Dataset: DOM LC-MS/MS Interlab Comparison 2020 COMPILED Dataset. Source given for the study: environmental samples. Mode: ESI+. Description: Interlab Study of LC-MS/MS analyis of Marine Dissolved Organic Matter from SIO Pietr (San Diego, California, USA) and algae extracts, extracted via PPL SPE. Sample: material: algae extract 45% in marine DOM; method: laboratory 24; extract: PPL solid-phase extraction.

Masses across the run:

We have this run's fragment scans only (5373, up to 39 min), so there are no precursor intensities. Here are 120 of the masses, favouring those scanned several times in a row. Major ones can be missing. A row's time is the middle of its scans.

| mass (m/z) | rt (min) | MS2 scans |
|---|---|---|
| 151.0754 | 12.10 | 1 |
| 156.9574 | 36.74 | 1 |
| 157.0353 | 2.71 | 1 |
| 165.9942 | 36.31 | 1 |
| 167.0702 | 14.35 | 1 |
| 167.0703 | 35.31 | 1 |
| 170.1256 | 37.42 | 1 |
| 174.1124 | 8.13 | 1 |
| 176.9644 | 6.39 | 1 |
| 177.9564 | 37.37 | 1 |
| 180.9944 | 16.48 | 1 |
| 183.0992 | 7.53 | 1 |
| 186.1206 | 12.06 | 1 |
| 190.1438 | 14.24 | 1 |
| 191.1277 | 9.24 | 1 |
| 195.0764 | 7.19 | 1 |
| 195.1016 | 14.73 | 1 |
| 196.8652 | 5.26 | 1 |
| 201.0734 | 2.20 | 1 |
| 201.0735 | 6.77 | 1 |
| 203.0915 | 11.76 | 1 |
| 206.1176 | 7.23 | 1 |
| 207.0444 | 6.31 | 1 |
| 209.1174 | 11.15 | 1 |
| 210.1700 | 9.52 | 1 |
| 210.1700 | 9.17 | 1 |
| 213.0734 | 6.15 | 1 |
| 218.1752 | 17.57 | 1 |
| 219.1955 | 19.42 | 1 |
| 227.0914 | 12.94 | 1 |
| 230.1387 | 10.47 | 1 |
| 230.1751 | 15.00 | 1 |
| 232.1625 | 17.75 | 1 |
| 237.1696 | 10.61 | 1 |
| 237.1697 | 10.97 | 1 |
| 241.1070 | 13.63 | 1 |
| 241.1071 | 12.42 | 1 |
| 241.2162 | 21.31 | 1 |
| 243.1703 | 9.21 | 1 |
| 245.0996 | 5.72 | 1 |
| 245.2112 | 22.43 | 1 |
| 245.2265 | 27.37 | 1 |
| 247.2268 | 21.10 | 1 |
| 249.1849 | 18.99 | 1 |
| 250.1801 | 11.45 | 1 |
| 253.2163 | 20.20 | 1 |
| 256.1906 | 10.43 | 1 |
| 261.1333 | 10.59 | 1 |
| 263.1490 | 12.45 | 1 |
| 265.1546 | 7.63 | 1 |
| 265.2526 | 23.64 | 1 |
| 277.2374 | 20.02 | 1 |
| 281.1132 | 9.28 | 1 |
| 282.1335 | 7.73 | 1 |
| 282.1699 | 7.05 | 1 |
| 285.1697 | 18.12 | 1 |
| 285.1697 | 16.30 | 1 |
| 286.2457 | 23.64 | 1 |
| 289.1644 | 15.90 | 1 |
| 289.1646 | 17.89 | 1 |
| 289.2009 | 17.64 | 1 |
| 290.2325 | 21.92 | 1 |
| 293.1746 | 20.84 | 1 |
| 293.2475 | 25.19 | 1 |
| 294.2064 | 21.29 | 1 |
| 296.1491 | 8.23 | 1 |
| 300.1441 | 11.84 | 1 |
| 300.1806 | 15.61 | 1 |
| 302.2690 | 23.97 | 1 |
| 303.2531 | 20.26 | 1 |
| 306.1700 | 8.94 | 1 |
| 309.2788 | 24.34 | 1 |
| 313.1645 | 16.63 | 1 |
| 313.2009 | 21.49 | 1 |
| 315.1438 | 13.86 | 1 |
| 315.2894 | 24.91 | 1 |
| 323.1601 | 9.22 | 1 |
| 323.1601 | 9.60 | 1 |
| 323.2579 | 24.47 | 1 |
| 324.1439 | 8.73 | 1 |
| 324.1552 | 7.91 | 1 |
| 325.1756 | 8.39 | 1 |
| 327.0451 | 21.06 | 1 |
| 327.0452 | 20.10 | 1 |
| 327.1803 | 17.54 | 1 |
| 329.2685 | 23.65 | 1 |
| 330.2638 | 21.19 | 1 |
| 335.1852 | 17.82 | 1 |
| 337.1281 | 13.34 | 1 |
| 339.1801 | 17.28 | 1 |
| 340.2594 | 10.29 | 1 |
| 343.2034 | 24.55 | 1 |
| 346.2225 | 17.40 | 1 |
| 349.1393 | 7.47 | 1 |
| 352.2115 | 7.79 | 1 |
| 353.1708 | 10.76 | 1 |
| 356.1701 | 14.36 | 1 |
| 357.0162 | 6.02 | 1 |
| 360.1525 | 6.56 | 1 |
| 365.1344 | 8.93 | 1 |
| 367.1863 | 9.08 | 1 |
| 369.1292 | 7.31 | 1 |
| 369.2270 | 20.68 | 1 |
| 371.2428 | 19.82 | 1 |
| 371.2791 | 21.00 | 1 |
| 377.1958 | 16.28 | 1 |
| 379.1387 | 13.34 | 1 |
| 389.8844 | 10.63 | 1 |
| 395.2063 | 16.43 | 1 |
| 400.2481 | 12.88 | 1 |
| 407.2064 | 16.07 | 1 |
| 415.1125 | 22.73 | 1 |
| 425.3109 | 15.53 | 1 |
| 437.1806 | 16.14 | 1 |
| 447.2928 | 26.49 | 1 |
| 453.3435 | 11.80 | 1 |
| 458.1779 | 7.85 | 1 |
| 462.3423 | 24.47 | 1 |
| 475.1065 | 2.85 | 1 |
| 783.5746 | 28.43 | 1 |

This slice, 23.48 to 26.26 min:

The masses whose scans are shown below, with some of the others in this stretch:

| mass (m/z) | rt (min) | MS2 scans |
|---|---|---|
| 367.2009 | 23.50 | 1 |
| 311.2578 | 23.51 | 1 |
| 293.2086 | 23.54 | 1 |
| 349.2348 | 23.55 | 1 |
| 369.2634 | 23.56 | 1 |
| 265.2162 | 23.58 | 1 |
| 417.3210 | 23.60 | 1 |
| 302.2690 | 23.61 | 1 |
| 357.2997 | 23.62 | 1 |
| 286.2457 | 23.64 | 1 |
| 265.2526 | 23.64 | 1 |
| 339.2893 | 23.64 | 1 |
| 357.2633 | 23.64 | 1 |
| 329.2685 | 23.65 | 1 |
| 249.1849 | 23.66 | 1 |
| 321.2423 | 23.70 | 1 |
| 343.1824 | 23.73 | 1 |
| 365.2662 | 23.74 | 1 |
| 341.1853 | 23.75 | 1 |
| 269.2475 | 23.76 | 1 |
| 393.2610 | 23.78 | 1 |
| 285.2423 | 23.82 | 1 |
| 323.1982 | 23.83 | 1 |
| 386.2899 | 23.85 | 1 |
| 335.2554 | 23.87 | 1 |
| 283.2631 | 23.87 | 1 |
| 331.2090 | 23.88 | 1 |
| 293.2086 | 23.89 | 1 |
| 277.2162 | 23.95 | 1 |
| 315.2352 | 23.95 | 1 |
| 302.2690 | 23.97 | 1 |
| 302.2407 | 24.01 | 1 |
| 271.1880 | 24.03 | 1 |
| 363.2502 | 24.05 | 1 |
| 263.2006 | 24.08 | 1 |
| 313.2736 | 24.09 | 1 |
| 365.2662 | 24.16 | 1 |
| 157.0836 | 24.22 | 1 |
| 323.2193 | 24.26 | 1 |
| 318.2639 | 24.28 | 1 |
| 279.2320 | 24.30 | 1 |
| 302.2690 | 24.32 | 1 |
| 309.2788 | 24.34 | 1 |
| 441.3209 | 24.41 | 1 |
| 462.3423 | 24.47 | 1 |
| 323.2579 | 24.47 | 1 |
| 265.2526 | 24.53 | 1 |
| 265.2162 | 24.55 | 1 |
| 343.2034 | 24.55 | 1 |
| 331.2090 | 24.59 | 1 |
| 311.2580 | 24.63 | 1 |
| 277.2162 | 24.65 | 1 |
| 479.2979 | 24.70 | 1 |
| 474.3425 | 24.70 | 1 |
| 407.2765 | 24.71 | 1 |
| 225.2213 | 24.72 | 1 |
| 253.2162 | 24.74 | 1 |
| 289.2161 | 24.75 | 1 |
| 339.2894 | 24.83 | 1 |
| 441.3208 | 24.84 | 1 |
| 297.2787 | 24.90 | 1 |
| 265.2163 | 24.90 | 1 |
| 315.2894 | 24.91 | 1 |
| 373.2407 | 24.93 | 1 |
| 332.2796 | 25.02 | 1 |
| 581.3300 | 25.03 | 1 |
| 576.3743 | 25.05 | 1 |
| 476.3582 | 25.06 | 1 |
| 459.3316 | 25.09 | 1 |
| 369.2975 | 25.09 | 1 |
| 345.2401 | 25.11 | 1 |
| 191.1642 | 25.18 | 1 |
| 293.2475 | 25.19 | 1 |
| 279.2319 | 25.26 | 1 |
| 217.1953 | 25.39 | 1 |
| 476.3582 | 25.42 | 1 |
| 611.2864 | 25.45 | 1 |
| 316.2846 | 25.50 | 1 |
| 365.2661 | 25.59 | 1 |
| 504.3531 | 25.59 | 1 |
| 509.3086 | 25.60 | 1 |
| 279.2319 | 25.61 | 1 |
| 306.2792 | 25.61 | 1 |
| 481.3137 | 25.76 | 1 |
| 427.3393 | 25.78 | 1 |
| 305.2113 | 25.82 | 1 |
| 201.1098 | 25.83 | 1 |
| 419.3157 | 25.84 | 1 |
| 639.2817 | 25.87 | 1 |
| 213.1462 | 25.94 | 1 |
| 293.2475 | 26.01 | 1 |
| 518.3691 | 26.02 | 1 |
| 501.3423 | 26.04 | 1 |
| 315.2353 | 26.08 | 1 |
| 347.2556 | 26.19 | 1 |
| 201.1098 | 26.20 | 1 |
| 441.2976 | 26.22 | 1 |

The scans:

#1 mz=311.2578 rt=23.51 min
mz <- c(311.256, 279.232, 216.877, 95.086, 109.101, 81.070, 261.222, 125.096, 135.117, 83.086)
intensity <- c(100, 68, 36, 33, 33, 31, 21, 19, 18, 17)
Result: Precursor loses CH4O to 279.232. Fragments with one fitting formula: 135.117 C10H15+, 125.096 C8H13O+, 109.101 C8H13+, 95.086 C7H11+, 83.086 C6H11+, 81.070 C6H9+.

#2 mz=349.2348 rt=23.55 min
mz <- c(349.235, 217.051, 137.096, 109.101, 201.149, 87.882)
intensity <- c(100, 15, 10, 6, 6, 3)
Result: Fragments with one fitting formula: 137.096 C9H13O+, 109.101 C8H13+.

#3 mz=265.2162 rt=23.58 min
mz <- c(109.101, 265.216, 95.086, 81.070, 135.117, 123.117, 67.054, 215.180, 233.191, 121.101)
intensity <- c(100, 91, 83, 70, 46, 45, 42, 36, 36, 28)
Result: Composition C17H29O2+; not identified further. Estimated probability 1.00. Likely class: Fatty Acyls.
Peaks:
- 67.054 C5H7+
- 81.070 C6H9+
- 95.086 C7H11+
- 109.101 C8H13+
- 121.101 C9H13+
- 123.117 C9H15+
- 135.117 C10H15+
- 215.180 C16H23+
- 233.191 C16H25O+ loss of CH4O
- 265.216 precursor

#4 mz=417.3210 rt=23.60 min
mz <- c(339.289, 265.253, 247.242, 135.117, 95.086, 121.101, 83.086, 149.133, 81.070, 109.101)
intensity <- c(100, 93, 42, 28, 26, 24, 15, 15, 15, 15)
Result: C23H45O6+; most likely C23H44O6 as [M+H]+. No structure assigned. Estimated probability 0.99.
Peaks:
- 81.070 C6H9+
- 83.086 C6H11+
- 95.086 C7H11+
- 109.101 C8H13+
- 121.101 C9H13+
- 135.117 C10H15+
- 149.133 C11H17+
- 265.253 C18H33O+
- 339.289 C21H39O3+ loss of C2H6O3

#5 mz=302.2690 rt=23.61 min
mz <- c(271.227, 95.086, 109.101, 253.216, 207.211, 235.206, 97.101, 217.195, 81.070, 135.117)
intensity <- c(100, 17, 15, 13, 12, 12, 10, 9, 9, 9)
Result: Composition C17H36NO3+; not identified further. Estimated probability 1.00.
Peaks:
- 81.070 C6H9+
- 95.086 C7H11+
- 97.101 C7H13+
- 109.101 C8H13+
- 135.117 C10H15+
- 207.211 C15H27+
- 217.195 C16H25+
- 235.206 C16H27O+
- 253.216 C16H29O2+
- 271.227 C16H31O3+ loss of CH5N

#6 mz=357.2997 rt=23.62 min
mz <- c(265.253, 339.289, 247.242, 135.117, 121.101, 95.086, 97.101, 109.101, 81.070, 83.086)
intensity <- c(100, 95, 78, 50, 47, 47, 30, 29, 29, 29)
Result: Lipid MG 18:1 (C21H40O4, [M+H]+), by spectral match.
Peaks:
- 81.070 C6H9+
- 83.086 C6H11+
- 95.086 C7H11+
- 97.101 C7H13+
- 109.101 C8H13+
- 121.101 C9H13+
- 135.117 C10H15+
- 247.242 C18H31+
- 265.253 C18H33O+ loss of C3H8O3
- 339.289 C21H39O3+ loss of H2O

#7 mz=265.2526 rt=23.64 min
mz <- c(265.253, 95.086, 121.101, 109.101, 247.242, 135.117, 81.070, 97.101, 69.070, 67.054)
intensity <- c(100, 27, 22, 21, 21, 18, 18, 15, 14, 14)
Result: Composition C18H33O+; not identified further. Estimated probability 1.00. Likely class: Fatty Acyls.
Peaks:
- 67.054 C5H7+
- 69.070 C5H9+
- 81.070 C6H9+
- 95.086 C7H11+
- 97.101 C7H13+
- 109.101 C8H13+
- 121.101 C9H13+
- 135.117 C10H15+
- 247.242 C18H31+ loss of H2O
- 265.253 precursor

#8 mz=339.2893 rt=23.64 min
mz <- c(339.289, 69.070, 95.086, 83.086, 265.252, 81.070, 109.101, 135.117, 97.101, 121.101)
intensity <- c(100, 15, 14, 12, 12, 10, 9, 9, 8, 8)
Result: Comes out with scan 6, and together they fit one molecule, C21H40O4, as [M+H]+ there and [M+H-H2O]+ here. That would make the ion C21H39O3+.
Peaks:
- 69.070 C5H9+
- 81.070 C6H9+
- 83.086 C6H11+
- 95.086 C7H11+
- 97.101 C7H13+
- 109.101 C8H13+
- 121.101 C9H13+
- 135.117 C10H15+
- 265.252 C18H33O+ loss of C3H6O2
- 339.289 precursor

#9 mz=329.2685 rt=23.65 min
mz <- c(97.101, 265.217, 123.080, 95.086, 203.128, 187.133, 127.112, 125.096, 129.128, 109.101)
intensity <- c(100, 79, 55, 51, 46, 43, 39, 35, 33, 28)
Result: C19H37O4+; most likely C19H36O4 as [M+H]+. No structure assigned. Estimated probability 0.87.
Peaks:
- 95.086 C7H11+
- 97.101 C7H13+
- 109.101 C8H13+
- 123.080 C8H11O+
- 125.096 C8H13O+
- 127.112 C8H15O+
- 129.128 C8H17O+
- 187.133 C10H19O3+
- 203.128 C10H19O4+
- 265.217 C17H29O2+

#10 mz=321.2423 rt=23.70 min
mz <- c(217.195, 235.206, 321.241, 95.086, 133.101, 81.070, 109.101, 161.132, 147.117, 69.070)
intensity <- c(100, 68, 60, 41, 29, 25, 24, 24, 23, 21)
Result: Composition C20H33O3+; not identified further. Estimated probability 0.99.
Peaks:
- 69.070 C5H9+
- 81.070 C6H9+
- 95.086 C7H11+
- 109.101 C8H13+
- 133.101 C10H13+
- 147.117 C11H15+
- 161.132 C12H17+
- 217.195 C16H25+
- 235.206 C16H27O+ loss of C4H6O2
- 321.241 precursor

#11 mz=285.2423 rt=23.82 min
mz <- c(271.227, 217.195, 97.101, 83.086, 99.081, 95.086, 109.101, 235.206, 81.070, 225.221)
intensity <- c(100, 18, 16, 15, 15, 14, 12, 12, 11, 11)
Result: C17H33O3+; most likely C17H32O3 as [M+H]+. No structure assigned. Estimated probability 0.91.
Peaks:
- 81.070 C6H9+
- 83.086 C6H11+
- 95.086 C7H11+
- 97.101 C7H13+
- 99.081 C6H11O+
- 109.101 C8H13+
- 217.195 C16H25+
- 225.221 C15H29O+ loss of C2H4O2
- 235.206 C16H27O+
- 271.227 C16H31O3+ loss of CH2
Chance of each structure for C17H32O3 [M+H]+:
- methyl 12-oxohexadecanoate, CCCCC(=O)CCCCCCCCCCC(=O)OC 0.10
- methyl 11-oxohexadecanoate, CCCCCC(=O)CCCCCCCCCC(=O)OC 0.03
- none of these 0.87

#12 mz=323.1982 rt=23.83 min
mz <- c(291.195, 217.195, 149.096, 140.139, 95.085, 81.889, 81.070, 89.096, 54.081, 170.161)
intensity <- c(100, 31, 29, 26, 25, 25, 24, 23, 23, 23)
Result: Best ion formula, uncertain: C17H32KO3+. This ion alone may not settle the call.

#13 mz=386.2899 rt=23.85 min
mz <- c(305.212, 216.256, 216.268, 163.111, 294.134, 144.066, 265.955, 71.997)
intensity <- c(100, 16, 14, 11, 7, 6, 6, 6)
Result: Formula candidates: C21H40NO5+, score 0.52. Top candidate: [M+H]+ of C21H39NO5. Assuming C21H40NO5+: assigned ions: 305.212 C19H29O3+, 163.111 C11H15O+, 144.066 C6H10NO3+.

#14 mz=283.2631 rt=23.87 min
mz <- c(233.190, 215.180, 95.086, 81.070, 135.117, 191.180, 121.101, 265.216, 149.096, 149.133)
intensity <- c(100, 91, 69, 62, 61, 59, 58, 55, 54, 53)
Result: C18H35O2+; most likely C18H34O2 as [M+H]+. No structure assigned. Estimated probability 0.86.
Peaks:
- 81.070 C6H9+
- 95.086 C7H11+
- 121.101 C9H13+
- 135.117 C10H15+
- 149.133 C11H17+

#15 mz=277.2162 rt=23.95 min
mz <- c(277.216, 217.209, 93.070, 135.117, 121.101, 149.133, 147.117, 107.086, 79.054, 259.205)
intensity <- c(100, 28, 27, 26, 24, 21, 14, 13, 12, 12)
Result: Composition C18H29O2+; not identified further. Estimated probability 1.00. Likely class: Fatty Acyls.
Peaks:
- 79.054 C6H7+
- 93.070 C7H9+
- 107.086 C8H11+
- 121.101 C9H13+
- 135.117 C10H15+
- 147.117 C11H15+
- 149.133 C11H17+
- 259.205 C18H27O+ loss of H2O
- 277.216 precursor

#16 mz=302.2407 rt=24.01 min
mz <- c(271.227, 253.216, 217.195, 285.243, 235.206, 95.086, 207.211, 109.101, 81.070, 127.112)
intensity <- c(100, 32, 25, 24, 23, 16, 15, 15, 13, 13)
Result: Fragments with one fitting formula: 95.086 C7H11+, 81.070 C6H9+.

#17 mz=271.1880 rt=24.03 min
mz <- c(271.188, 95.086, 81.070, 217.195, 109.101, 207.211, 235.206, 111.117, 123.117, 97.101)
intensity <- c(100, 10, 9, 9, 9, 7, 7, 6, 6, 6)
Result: No confident match or formula.

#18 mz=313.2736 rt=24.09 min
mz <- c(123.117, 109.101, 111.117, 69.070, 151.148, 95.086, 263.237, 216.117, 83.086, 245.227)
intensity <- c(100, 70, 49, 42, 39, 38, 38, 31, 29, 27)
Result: C19H37O3+; most likely C19H36O3 as [M+H]+. No structure assigned. Estimated probability 0.86.
Peaks:
- 69.070 C5H9+
- 83.086 C6H11+
- 95.086 C7H11+
- 109.101 C8H13+
- 111.117 C8H15+
- 123.117 C9H15+
- 151.148 C11H19+
- 245.227 C18H29+
- 263.237 C18H31O+

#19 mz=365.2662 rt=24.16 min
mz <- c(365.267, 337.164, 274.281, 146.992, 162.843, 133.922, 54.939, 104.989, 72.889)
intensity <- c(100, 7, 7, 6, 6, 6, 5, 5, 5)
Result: Best ion formula, uncertain: C20H38NaO4+. This ion alone may not settle the call.

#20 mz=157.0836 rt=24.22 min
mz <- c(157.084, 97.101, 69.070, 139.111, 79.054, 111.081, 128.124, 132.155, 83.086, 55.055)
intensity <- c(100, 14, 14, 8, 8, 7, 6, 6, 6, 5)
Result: Best ion formula, uncertain: C6H14NaO3+. The call may need more than this one scan.

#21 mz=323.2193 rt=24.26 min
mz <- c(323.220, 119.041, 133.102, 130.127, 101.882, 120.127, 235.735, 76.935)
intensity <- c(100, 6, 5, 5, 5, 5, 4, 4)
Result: Composition C17H32NaO4+; not identified further. This ion alone may not settle the call.

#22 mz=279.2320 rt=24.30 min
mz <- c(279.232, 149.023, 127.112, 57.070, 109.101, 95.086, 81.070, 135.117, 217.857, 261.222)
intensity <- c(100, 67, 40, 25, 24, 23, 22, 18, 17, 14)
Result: Composition C18H31O2+; not identified further. Estimated probability 0.99.
Peaks:
- 57.070 C4H9+
- 81.070 C6H9+
- 95.086 C7H11+
- 109.101 C8H13+
- 127.112 C8H15O+
- 135.117 C10H15+
- 261.222 C18H29O+ loss of H2O
- 279.232 precursor

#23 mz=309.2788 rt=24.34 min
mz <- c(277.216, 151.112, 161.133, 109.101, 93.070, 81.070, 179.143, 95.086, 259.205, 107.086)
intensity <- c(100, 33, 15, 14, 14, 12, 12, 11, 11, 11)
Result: Composition C20H37O2+; not identified further. Estimated probability 1.00.
Peaks:
- 81.070 C6H9+
- 93.070 C7H9+
- 95.086 C7H11+
- 107.086 C8H11+
- 109.101 C8H13+
- 151.112 C10H15O+
- 161.133 C12H17+
- 179.143 C12H19O+

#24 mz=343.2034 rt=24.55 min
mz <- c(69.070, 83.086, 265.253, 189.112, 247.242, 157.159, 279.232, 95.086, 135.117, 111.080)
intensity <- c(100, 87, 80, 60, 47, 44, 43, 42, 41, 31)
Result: Fragments with one fitting formula: 157.159 C10H21O+, 135.117 C10H15+, 111.080 C7H11O+, 95.086 C7H11+, 83.086 C6H11+, 69.070 C5H9+.

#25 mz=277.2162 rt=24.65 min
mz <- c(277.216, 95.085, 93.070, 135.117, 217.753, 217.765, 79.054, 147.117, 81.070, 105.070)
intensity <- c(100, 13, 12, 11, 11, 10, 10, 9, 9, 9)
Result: Composition C18H29O2+; not identified further. Estimated probability 1.00.
Peaks:
- 79.054 C6H7+
- 81.070 C6H9+
- 93.070 C7H9+
- 95.085 C7H11+
- 105.070 C8H9+
- 135.117 C10H15+
- 147.117 C11H15+
- 277.216 precursor

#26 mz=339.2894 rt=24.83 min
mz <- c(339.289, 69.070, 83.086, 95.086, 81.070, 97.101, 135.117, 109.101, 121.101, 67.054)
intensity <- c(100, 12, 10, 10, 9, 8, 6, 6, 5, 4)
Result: Composition C21H39O3+; not identified further. Estimated probability 1.00.
Peaks:
- 67.054 C5H7+
- 69.070 C5H9+
- 81.070 C6H9+
- 83.086 C6H11+
- 95.086 C7H11+
- 97.101 C7H13+
- 109.101 C8H13+
- 121.101 C9H13+
- 135.117 C10H15+
- 339.289 precursor

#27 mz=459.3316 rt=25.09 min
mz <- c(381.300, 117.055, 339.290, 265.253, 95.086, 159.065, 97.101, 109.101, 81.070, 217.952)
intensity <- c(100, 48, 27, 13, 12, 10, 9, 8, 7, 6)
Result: C25H47O7+; most likely C25H46O7 as [M+H]+. No structure assigned. Estimated probability 0.99.
Peaks:
- 81.070 C6H9+
- 95.086 C7H11+
- 97.101 C7H13+
- 109.101 C8H13+
- 117.055 C5H9O3+
- 159.065 C7H11O4+
- 265.253 C18H33O+
- 339.290 C21H39O3+
- 381.300 C23H41O4+ loss of C2H6O3
Chance of each structure for C25H46O7 [M+H]+:
- CCCCCCCCCCCCCCCC(CC(=O)OC(CO)COC(C)=O)OC(C)=O 0.09
- none of these 0.91

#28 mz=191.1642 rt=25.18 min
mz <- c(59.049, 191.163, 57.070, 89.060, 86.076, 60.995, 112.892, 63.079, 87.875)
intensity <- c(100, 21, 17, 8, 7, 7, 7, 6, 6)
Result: C10H23O3+; most likely C10H22O3 as [M+H]+. No structure assigned. Estimated probability 0.96. Likely class: Organooxygen compounds.
Peaks:
- 57.070 C4H9+
- 59.049 C3H7O+
- 89.060 C4H9O2+
- 191.163 precursor

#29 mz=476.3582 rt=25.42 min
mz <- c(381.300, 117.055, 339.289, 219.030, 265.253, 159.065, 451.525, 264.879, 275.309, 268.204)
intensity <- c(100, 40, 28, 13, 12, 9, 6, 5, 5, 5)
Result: C25H50NO7+; most likely C25H46O7 as [M+NH4]+. No structure assigned. Estimated probability 0.96.
Peaks:
- 117.055 C5H9O3+
- 159.065 C7H11O4+
- 265.253 C18H33O+
- 339.289 C21H39O3+
- 381.300 C23H41O4+
Chance of each structure for C25H46O7 [M+NH4]+:
- CCCCCCCCCCCCCCCC(CC(=O)OC(CO)COC(C)=O)OC(C)=O 0.09
- none of these 0.91

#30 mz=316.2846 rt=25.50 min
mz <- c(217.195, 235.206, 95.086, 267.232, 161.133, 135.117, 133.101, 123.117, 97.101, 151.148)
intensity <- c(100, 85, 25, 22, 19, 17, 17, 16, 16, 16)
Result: C18H38NO3+; most likely C18H34O3 as [M+NH4]+. No structure assigned. Estimated probability 0.99. Likely class: Fatty Acyls.
Peaks:
- 95.086 C7H11+
- 97.101 C7H13+
- 123.117 C9H15+
- 133.101 C10H13+
- 135.117 C10H15+
- 151.148 C11H19+
- 161.133 C12H17+
- 217.195 C16H25+
- 235.206 C16H27O+
- 267.232 C17H31O2+

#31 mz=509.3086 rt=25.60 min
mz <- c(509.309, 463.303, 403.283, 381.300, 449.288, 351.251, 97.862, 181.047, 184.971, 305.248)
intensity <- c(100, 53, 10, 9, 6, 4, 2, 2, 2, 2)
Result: C26H46NaO8+; most likely C26H46O8 as [M+Na]+. No structure assigned. Estimated probability 0.97.
Peaks:
- 181.047 C7H10NaO4+
- 305.248 C20H33O2+
- 351.251 C19H36NaO4+
- 381.300 C23H41O4+
- 403.283 C25H39O4+
- 449.288 C24H42NaO6+ loss of C2H4O2
- 463.303 C25H44NaO6+ loss of CH2O2
- 509.309 precursor

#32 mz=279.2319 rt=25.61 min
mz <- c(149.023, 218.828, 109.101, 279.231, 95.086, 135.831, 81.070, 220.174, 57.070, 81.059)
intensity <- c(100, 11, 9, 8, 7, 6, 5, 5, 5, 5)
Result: Best ion formula, uncertain: C18H31O2+. A better scan would help confirm this. Much of the strong signal is not assigned to this ion.

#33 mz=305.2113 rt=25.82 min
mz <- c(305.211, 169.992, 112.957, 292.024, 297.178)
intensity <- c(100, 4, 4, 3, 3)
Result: Best ion formula, uncertain: C19H29O3+. A better scan would help confirm this.

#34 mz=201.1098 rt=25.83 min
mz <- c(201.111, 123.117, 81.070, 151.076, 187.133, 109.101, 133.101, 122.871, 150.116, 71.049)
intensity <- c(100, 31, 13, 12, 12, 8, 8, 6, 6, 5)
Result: Best ion formula, uncertain: C8H18NaO4+. The call may need more than this one scan.

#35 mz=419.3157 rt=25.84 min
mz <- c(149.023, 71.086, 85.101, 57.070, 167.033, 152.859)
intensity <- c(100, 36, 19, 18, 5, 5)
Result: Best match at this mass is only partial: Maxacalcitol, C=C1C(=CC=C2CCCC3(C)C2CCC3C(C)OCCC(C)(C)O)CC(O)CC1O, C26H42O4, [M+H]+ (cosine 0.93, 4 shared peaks). Formula candidates: C26H43O4+, score 0.89. Top candidate: [M+H]+ of C26H42O4. Assuming C26H43O4+: peaks explained: 167.033 C8H7O4+, 149.023 C8H5O3+, 85.101 C6H13+, 71.086 C5H11+, 57.070 C4H9+.

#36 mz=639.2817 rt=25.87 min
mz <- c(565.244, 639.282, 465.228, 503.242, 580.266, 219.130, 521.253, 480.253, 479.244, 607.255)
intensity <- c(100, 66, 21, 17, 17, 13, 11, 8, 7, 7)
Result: Best ion formula, uncertain: C36H39N4O7+. Estimated probability 0.61.
Peaks:
- 480.253 C32H34NO3+
- 565.244 C33H33N4O5+ loss of C3H6O2
- 607.255 C35H35N4O6+ loss of CH4O
- 639.282 precursor

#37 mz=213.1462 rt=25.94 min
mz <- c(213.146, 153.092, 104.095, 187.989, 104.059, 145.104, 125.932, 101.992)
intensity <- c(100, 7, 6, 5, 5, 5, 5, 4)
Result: Composition C10H22NaO3+; not identified further. This ion alone may not settle the call.

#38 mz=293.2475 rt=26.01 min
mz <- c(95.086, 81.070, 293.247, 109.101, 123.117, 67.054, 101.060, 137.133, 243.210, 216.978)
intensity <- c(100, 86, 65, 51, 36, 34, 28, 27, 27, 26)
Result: Tentatively the lipid FA 18:3 methyl ester (C19H32O2, [M+H]+). Estimated probability 0.81.
Peaks:
- 67.054 C5H7+
- 81.070 C6H9+
- 95.086 C7H11+
- 101.060 C5H9O2+
- 109.101 C8H13+
- 123.117 C9H15+
- 137.133 C10H17+
- 243.210 C18H27+
- 293.247 precursor

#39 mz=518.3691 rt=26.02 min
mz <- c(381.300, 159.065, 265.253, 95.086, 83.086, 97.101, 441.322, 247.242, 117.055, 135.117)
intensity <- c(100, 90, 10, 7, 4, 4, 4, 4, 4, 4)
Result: Tentatively 2,3-diacetyloxypropyl 9-acetyloxyoctadecanoate, CCCCCCCCCC(CCCCCCCC(=O)OCC(COC(C)=O)OC(C)=O)OC(C)=O or a related isomer (C27H48O8, [M+NH4]+). Estimated probability 0.52.
Peaks:
- 83.086 C6H11+
- 95.086 C7H11+
- 159.065 C7H11O4+
- 265.253 C18H33O+
- 381.300 C23H41O4+

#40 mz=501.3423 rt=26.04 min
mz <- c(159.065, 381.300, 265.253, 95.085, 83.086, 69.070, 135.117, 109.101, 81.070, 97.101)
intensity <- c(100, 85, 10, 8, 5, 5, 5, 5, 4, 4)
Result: Appears at about the same time as scan 39, and together they fit one molecule, C27H48O8, as [M+NH4]+ there and [M+H]+ here. So this ion is probably C27H49O8+.
Peaks:
- 69.070 C5H9+
- 83.086 C6H11+
- 95.085 C7H11+
- 109.101 C8H13+
- 135.117 C10H15+
- 159.065 C7H11O4+
- 265.253 C18H33O+
- 381.300 C23H41O4+

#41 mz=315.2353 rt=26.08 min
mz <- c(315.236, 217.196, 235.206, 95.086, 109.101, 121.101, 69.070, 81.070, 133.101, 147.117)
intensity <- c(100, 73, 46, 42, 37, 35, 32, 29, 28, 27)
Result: Formula candidates: C18H35O2S+, score 0.89. Assuming C18H35O2S+: assigned ions: 235.206 C16H27O+, 217.196 C16H25+, 147.117 C11H15+, 133.101 C10H13+, 121.101 C9H13+, 109.101 C8H13+, 95.086 C7H11+, 81.070 C6H9+, 69.070 C5H9+.

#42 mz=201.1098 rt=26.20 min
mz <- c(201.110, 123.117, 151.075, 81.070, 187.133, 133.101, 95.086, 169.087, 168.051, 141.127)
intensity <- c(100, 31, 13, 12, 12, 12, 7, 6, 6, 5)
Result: Best ion formula, uncertain: C8H18NaO4+. The call may need more than this one scan.

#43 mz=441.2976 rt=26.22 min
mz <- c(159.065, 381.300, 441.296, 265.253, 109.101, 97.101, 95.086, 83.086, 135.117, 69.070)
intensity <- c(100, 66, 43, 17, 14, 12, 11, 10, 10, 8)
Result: Tentatively Diisononyl phthalate, CC(C)CCCCCCOC(=O)c1ccccc1C(=O)OCCCCCCC(C)C or a related isomer (C26H42O4, [M+Na]+). This ion alone may not settle the call. Estimated probability 0.54.
Peaks:
- 69.070 C5H9+
- 83.086 C6H11+
- 95.086 C7H11+
- 97.101 C7H13+
- 109.101 C8H13+
- 135.117 C10H15+
- 159.065 C7H11O4+
- 265.253 C18H33O+
- 381.300 C23H41O4+ loss of C3HNa
- 441.296 precursor

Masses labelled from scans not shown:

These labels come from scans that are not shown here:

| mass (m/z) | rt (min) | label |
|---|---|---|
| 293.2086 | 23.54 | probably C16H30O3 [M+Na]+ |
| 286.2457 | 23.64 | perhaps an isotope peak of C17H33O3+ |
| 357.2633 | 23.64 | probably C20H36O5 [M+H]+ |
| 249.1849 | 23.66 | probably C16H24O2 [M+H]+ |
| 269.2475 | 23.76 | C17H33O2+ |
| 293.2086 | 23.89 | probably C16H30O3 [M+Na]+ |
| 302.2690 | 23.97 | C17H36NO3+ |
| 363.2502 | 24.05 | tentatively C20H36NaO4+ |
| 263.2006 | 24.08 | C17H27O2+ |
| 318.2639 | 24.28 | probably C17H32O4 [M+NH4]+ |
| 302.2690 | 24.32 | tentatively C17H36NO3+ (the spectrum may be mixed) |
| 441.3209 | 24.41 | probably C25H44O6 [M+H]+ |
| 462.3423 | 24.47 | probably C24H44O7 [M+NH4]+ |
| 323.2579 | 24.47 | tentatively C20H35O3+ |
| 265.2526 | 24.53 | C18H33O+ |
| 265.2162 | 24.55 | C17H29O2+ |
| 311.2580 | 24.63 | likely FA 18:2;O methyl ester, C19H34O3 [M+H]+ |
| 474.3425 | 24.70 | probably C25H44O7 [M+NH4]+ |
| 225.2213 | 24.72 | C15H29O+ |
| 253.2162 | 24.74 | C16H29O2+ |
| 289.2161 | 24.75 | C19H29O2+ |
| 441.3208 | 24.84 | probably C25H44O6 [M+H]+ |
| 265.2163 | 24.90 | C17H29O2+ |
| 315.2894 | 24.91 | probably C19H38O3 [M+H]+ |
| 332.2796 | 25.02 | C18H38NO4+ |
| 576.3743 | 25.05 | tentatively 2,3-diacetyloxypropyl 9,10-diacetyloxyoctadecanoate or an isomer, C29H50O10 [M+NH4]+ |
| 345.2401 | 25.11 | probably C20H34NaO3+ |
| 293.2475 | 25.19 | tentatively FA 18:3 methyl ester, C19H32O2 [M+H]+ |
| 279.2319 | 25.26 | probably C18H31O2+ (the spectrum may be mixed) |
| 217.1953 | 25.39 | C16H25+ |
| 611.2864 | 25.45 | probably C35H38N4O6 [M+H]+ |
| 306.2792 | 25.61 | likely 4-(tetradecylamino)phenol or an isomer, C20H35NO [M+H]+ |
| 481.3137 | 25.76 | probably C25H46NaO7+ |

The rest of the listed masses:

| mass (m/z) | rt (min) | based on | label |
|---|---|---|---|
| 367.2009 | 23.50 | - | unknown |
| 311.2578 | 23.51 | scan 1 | unknown |
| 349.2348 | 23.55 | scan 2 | unknown |
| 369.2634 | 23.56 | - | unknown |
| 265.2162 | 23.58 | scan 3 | C17H29O2+ |
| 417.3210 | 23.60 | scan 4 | probably C23H44O6 [M+H]+ |
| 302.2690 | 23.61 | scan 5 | C17H36NO3+ |
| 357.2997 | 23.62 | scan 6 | putatively MG 18:1, C21H40O4 [M+H]+ |
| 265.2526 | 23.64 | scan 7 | C18H33O+ |
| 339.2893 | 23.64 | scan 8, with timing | probably [M+H-H2O]+ of the molecule that gives 357.2997 (putatively MG 18:1) |
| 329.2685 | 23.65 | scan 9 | probably C19H36O4 [M+H]+ |
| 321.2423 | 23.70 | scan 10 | C20H33O3+ |
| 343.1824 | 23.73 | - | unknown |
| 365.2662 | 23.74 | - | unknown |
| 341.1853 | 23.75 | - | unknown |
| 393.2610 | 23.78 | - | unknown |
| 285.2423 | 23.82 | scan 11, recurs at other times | probably C17H32O3 [M+H]+ (perhaps background, or a peak's tail) |
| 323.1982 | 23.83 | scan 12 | tentatively C17H32KO3+ |
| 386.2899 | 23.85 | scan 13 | unknown |
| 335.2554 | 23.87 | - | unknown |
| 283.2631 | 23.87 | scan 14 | probably C18H34O2 [M+H]+ |
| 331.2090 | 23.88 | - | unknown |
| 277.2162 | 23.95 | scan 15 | C18H29O2+ |
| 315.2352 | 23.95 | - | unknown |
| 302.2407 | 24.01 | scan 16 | unknown |
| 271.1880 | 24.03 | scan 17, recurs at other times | unknown (perhaps background, or a peak's tail) |
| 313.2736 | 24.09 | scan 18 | probably C19H36O3 [M+H]+ |
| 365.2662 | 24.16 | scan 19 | tentatively C20H38NaO4+ |
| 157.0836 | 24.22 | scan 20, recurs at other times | tentatively C6H14NaO3+ (perhaps background, or a peak's tail) |
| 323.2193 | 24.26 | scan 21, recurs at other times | probably C17H32NaO4+ (perhaps background, or a peak's tail) |
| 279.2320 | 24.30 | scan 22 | C18H31O2+ |
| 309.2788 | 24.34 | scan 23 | C20H37O2+ |
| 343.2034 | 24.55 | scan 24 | unknown |
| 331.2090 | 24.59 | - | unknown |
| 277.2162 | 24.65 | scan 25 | C18H29O2+ |
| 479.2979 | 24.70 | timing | probably [M+Na]+ of the molecule that gives 474.3425 (C25H44O7) |
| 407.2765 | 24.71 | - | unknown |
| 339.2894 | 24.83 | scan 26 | C21H39O3+ |
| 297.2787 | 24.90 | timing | probably [M+H-H2O]+ of the molecule that gives 315.2894 (C19H38O3) |
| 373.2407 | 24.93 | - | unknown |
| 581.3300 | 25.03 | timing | probably [M+Na]+ of the molecule that gives 576.3743 (C29H50O10) |
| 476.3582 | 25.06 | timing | probably [M+NH4]+ of the molecule that gives 459.3316 (C25H46O7) |
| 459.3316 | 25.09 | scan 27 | probably C25H46O7 [M+H]+ |
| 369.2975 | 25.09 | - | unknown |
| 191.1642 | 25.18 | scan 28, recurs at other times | probably C10H22O3 [M+H]+ (perhaps background, or a peak's tail) |
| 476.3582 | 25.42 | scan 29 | probably C25H46O7 [M+NH4]+ |
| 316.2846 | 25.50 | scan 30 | probably C18H34O3 [M+NH4]+ |
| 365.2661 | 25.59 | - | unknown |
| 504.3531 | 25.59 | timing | probably [M+NH4]+ of the molecule that gives 509.3086 (C26H46O8) |
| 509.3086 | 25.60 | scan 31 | probably C26H46O8 [M+Na]+ |
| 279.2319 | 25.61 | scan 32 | tentatively C18H31O2+ (the spectrum may be mixed) |
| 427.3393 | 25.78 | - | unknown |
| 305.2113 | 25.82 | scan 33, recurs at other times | tentatively C19H29O3+ (perhaps background, or a peak's tail) |
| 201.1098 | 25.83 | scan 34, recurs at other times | tentatively C8H18NaO4+ (perhaps background, or a peak's tail) |
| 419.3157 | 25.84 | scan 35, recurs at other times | unknown (perhaps background, or a peak's tail) |
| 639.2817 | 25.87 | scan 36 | tentatively C36H39N4O7+ |
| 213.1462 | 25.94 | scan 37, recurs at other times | probably C10H22NaO3+ (perhaps background, or a peak's tail) |
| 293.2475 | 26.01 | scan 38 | tentatively FA 18:3 methyl ester, C19H32O2 [M+H]+ |
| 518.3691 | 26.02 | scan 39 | tentatively 2,3-diacetyloxypropyl 9-acetyloxyoctadecanoate or an isomer, C27H48O8 [M+NH4]+ |
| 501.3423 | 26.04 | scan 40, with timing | probably [M+H]+ of the molecule that gives 518.3691 (C27H48O8) |
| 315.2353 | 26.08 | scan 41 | unknown |
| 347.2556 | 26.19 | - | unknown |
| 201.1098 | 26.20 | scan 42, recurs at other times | tentatively C8H18NaO4+ (perhaps background, or a peak's tail) |
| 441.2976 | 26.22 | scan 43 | tentatively Diisononyl phthalate or an isomer, C26H42O4 [M+Na]+, usually a lab contaminant |

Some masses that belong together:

- At 23.62 min, 2 masses probably come from one molecule, putatively MG 18:1 (C21H40O4): 357.2997 [M+H]+ and 339.2893 [M+H-H2O]+.
- At 24.70 min, 2 masses probably come from one molecule, C25H44O7: 474.3425 [M+NH4]+ and 479.2979 [M+Na]+.
- At 24.91 min, 2 masses probably come from one molecule, C19H38O3: 315.2894 [M+H]+ and 297.2787 [M+H-H2O]+.
- At 25.05 min, 2 masses probably come from one molecule, tentatively 2,3-diacetyloxypropyl 9,10-diacetyloxyoctadecanoate or an isomer (C29H50O10): 576.3743 [M+NH4]+ and 581.3300 [M+Na]+.
- At 25.09 min, 2 masses probably come from one molecule, C25H46O7: 459.3316 [M+H]+ and 476.3582 [M+NH4]+.
- At 25.60 min, 2 masses probably come from one molecule, C26H46O8: 509.3086 [M+Na]+ and 504.3531 [M+NH4]+.
- At 26.02 min, 2 masses probably come from one molecule, tentatively 2,3-diacetyloxypropyl 9-acetyloxyoctadecanoate or an isomer (C27H48O8): 518.3691 [M+NH4]+ and 501.3423 [M+H]+.